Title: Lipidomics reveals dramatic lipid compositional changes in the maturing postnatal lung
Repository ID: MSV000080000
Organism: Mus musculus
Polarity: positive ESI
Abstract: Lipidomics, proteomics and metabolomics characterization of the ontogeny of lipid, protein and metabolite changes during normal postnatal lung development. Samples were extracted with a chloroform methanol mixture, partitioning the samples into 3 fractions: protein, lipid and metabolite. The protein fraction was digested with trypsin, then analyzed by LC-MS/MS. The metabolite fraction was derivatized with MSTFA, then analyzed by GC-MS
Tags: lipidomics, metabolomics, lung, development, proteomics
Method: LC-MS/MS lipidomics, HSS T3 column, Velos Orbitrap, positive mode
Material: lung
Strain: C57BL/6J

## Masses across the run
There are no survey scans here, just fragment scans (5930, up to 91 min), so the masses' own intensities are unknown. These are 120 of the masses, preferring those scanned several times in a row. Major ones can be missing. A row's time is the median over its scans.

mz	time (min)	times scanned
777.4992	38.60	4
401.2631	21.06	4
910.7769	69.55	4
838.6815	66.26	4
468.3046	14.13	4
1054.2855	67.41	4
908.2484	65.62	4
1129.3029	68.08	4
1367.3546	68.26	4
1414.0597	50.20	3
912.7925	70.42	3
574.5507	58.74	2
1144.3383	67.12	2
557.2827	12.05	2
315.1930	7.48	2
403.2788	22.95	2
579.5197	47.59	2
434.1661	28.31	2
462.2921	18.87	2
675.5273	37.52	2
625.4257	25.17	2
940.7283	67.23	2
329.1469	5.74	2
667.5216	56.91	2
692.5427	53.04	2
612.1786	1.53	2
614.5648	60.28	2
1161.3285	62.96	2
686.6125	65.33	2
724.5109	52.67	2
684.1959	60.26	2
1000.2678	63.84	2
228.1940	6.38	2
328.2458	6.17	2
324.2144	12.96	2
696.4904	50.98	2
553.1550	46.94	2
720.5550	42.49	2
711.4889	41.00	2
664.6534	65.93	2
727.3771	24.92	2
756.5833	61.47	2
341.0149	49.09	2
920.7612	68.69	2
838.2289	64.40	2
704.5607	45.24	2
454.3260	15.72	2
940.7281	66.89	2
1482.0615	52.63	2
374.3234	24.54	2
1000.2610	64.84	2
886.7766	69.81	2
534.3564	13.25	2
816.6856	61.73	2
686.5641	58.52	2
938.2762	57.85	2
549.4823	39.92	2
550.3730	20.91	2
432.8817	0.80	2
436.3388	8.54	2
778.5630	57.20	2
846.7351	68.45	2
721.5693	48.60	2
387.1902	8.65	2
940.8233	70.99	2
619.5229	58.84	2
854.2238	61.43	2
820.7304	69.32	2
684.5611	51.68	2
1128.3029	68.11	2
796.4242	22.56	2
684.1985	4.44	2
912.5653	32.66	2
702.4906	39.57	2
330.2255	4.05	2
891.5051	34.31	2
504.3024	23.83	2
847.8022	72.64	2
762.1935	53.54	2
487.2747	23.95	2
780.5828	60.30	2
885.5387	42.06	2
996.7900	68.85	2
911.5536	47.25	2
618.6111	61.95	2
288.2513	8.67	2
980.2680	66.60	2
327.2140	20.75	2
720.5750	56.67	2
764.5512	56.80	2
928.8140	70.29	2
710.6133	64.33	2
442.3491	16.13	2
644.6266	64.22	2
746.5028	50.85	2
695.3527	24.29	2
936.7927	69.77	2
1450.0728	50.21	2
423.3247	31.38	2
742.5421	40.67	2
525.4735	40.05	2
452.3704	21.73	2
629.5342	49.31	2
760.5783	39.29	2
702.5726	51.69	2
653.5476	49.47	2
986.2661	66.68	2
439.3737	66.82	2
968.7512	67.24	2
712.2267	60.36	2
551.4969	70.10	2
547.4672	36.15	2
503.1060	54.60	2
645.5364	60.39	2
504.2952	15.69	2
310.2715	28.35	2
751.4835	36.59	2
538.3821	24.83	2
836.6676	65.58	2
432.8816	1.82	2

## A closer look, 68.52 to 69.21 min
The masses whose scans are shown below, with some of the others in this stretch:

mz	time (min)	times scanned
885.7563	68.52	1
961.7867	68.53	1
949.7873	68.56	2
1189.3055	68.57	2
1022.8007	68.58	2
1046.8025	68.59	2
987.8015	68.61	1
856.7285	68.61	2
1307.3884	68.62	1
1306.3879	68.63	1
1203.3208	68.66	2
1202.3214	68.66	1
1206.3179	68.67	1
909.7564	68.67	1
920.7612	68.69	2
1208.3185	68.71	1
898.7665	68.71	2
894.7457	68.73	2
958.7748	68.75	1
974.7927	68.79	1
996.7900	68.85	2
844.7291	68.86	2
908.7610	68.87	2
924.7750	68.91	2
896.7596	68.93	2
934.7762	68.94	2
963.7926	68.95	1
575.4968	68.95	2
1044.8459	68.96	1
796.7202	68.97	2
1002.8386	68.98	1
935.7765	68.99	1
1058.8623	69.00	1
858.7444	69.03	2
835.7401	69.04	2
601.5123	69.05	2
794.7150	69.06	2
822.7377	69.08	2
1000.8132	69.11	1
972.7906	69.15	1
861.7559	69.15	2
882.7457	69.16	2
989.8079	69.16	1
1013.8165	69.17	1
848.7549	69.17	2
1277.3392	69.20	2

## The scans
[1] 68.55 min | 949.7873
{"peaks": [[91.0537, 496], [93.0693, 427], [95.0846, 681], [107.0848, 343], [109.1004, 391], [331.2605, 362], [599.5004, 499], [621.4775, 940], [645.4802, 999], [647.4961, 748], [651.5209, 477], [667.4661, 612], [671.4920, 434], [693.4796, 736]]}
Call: Best ion formula, uncertain: C60H105N2O6+. Another ion of the same compound would help confirm this. Estimated probability 0.83.

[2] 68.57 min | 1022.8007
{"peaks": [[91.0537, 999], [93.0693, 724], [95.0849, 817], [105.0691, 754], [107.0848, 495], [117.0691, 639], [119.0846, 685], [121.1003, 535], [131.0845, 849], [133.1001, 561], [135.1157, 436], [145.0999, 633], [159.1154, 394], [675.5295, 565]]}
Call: Low-mass fragments fit 131.0845 C10H11+, 105.0691 C8H9+, 95.0849 C7H11+, 93.0693 C7H9+, 91.0537 C7H7+. Often a marker: 91.0537 (benzyl or tropylium); isomers are possible.

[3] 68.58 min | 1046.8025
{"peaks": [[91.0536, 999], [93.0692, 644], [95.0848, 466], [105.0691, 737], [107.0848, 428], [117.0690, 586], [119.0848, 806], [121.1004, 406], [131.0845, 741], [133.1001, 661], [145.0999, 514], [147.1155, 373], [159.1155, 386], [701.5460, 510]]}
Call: C69H108NO6+; most likely C69H104O6 as [M+NH4]+. No structure assigned. Estimated probability 0.88.

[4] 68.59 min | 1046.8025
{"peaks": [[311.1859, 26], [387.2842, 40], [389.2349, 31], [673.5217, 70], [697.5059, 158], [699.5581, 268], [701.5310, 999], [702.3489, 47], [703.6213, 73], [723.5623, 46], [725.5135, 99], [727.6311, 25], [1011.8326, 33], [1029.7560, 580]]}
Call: Best ion formula, uncertain: C69H108NO6+. This scan alone may not settle the call.

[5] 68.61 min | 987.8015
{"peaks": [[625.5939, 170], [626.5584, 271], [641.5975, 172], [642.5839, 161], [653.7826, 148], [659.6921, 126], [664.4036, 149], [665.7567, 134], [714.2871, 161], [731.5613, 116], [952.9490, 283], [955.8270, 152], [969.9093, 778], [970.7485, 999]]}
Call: Best ion formula, uncertain: C56H112N2O9P+.

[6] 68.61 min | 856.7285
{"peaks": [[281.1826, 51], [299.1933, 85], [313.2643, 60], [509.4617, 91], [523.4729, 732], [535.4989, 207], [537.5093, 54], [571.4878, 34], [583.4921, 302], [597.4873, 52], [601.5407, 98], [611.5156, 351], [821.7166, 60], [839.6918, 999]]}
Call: Best ion formula, uncertain: C54H98NO6+. This scan alone may not settle the call.

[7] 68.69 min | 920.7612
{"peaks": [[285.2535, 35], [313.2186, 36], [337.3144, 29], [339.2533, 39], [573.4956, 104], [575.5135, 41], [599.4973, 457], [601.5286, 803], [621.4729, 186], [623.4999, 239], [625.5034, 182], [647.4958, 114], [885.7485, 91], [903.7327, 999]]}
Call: triacylglycerol; TG 56:8; C59H98O6; [M+NH4]+. Sum composition; the individual chains are not resolved.

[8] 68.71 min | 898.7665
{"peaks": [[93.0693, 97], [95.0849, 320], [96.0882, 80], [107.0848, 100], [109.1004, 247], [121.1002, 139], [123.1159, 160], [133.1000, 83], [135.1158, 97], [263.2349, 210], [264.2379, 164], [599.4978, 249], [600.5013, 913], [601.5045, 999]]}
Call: Best ion formula, uncertain: C57H102NO6+. Estimated probability 0.88. Class: Glycerolipids. The selected precursor is its M+2 isotope peak.

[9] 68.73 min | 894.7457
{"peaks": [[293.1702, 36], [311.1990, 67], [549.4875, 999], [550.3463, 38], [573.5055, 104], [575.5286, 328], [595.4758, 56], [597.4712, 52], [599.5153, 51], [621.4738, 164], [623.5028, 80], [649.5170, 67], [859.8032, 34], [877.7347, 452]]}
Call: The ion is C57H100NO6+. Estimated probability 1.00. Class: Glycerolipids.

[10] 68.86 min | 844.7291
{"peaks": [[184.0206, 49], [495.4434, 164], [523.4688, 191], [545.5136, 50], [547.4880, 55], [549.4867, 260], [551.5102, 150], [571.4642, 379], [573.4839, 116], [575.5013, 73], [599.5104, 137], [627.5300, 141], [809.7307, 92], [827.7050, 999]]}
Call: [M+NH4]+ of TG 50:4, C53H94O6 (rule-based lipid annotation).

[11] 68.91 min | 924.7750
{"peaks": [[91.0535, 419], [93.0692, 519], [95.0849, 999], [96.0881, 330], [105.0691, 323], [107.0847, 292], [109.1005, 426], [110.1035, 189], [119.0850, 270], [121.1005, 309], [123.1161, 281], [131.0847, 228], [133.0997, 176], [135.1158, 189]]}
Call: Low-mass fragments fit 109.1005 C8H13+, 105.0691 C8H9+, 95.0849 C7H11+, 93.0692 C7H9+, 91.0535 C7H7+. Often a marker: 91.0535 (benzyl or tropylium); isomers are possible.

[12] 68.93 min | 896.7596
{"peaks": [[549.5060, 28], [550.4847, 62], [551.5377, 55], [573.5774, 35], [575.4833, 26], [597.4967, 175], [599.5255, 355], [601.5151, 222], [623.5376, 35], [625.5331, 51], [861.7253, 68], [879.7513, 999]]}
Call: Best ion formula, uncertain: C57H102NO6+.

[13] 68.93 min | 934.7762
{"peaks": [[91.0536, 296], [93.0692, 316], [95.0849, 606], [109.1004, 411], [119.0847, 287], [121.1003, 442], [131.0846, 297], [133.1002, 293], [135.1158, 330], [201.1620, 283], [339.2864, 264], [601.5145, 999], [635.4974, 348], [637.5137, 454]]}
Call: Level 3: TG 57:8 | C60H100O6 | [M+NH4]+. Only the total of carbons and double bonds is known.

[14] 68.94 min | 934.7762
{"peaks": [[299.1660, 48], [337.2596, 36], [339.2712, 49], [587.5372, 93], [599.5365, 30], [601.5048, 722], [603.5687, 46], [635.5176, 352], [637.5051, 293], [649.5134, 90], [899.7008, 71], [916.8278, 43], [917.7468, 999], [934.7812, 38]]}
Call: The ion is C60H104NO6+. Estimated probability 0.95. Class: Glycerolipids.

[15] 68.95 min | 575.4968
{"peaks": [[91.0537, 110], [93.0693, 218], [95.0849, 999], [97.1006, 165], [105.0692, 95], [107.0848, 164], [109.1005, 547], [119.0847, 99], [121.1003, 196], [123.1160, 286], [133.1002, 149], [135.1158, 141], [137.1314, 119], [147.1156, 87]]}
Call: C37H67O4+; most likely C37H68O5 as [M+H-H2O]+. No structure assigned. Estimated probability 0.94. Class: Glycerolipids.

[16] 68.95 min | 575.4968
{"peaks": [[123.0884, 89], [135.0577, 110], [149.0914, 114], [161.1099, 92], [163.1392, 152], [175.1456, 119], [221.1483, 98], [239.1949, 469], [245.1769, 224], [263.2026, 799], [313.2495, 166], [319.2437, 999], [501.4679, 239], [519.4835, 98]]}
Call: The ion is C37H67O4+. This scan alone may not settle the call.

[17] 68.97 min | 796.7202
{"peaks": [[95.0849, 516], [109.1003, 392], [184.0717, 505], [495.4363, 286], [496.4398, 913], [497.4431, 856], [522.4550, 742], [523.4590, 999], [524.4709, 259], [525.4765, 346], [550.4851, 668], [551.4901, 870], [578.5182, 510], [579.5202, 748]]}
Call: Low-mass fragments fit 109.1003 C8H13+, 95.0849 C7H11+.

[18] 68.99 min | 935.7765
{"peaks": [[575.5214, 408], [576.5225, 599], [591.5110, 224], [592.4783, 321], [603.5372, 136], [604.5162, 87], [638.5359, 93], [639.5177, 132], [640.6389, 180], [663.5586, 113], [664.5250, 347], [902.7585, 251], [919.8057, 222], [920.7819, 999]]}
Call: Best ion formula, uncertain: C60H104NO6+. The selected precursor is its M+1 isotope peak. Estimated probability 0.74.

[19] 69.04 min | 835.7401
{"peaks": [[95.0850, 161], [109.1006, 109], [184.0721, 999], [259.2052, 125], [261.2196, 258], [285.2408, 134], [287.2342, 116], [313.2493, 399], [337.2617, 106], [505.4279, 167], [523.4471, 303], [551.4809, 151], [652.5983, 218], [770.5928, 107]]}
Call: Low-mass fragments fit 109.1006 C8H13+, 95.0850 C7H11+.

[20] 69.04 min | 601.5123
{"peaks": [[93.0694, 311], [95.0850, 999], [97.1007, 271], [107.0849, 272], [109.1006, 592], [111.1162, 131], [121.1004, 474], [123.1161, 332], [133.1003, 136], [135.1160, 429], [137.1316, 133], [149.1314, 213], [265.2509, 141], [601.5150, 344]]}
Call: C39H69O4+; most likely C39H70O5 as [M+H-H2O]+. No structure assigned. Estimated probability 0.84.

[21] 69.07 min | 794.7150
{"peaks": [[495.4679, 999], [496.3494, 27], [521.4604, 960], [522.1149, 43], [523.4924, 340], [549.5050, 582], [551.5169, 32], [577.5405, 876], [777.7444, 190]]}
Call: Best ion formula, uncertain: C49H96NO6+.

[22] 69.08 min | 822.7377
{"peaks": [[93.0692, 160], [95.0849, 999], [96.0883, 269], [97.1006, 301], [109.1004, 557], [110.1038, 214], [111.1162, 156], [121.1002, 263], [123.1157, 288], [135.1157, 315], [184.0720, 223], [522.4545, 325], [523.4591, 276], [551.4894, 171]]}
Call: Best ion formula, uncertain: C51H98NO6+.

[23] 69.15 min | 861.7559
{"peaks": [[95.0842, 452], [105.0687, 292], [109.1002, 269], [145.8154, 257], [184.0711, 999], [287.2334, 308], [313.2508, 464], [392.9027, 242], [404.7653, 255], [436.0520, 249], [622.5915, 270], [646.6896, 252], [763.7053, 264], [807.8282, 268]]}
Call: Low-mass fragments fit 109.1002 C8H13+, 105.0687 C8H9+, 95.0842 C7H11+.

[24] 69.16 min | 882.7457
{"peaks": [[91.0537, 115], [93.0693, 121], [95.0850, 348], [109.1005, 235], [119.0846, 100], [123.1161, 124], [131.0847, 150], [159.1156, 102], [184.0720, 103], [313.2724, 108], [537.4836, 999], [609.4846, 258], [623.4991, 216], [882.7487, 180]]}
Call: Level 3: TG 53:6 | C56H96O6 | [M+NH4]+.

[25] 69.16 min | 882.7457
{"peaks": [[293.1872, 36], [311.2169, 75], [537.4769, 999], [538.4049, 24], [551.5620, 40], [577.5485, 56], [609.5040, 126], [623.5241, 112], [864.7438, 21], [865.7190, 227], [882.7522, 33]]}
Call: Neutral losses: NH3 to 865.7190. The ion is C56H100NO6+.

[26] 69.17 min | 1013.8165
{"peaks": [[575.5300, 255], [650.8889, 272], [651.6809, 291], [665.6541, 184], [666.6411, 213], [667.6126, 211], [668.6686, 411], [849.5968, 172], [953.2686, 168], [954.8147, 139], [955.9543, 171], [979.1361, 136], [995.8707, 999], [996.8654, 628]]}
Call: Best ion formula, uncertain: C65H109N2O6+. Another ion of the same compound would help confirm this.

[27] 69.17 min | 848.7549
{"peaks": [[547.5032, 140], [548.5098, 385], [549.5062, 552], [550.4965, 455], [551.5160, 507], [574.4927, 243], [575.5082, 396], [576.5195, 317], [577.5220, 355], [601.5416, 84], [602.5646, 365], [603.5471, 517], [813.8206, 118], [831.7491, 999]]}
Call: Best ion formula, uncertain: C53H100NO6+. The selected precursor is its M+2 isotope peak.

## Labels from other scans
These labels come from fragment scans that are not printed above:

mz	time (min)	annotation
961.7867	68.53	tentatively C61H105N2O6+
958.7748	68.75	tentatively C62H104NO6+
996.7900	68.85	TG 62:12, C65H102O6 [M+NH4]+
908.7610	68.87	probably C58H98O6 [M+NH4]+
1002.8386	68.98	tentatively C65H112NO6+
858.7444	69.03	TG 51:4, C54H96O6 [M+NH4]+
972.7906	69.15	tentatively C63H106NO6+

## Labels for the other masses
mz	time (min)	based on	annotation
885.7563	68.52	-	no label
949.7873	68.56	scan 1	tentatively C60H105N2O6+
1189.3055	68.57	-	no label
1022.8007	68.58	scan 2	no label
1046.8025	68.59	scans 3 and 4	probably C69H104O6 [M+NH4]+
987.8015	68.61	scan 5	tentatively C56H112N2O9P+
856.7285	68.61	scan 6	tentatively C54H98NO6+
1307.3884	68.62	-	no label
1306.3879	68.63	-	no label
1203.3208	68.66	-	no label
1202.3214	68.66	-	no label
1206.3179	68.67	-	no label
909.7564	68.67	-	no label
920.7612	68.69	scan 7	TG 56:8, C59H98O6 [M+NH4]+
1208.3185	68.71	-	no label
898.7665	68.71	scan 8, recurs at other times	perhaps an isotope peak of C57H102NO6+ (perhaps background, or a peak's tail)
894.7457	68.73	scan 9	C57H100NO6+
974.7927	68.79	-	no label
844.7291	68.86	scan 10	TG 50:4, C53H94O6 [M+NH4]+
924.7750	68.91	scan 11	no label
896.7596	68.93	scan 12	tentatively C57H102NO6+
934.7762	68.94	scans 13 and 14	TG 57:8, C60H100O6 [M+NH4]+
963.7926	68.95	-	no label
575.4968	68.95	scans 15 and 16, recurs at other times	probably C37H68O5 [M+H-H2O]+ (perhaps background, or a peak's tail)
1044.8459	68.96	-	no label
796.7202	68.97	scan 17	no label
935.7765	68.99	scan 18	perhaps an isotope peak of C60H104NO6+
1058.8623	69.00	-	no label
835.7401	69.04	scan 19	no label
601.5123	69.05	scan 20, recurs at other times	probably C39H70O5 [M+H-H2O]+ (perhaps background, or a peak's tail)
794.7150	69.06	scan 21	tentatively C49H96NO6+
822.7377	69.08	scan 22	perhaps an isotope peak of C51H98NO6+
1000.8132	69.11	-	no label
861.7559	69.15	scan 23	no label
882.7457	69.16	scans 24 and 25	TG 53:6, C56H96O6 [M+NH4]+
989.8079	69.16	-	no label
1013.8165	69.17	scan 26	tentatively C65H109N2O6+
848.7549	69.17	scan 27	perhaps an isotope peak of C53H100NO6+
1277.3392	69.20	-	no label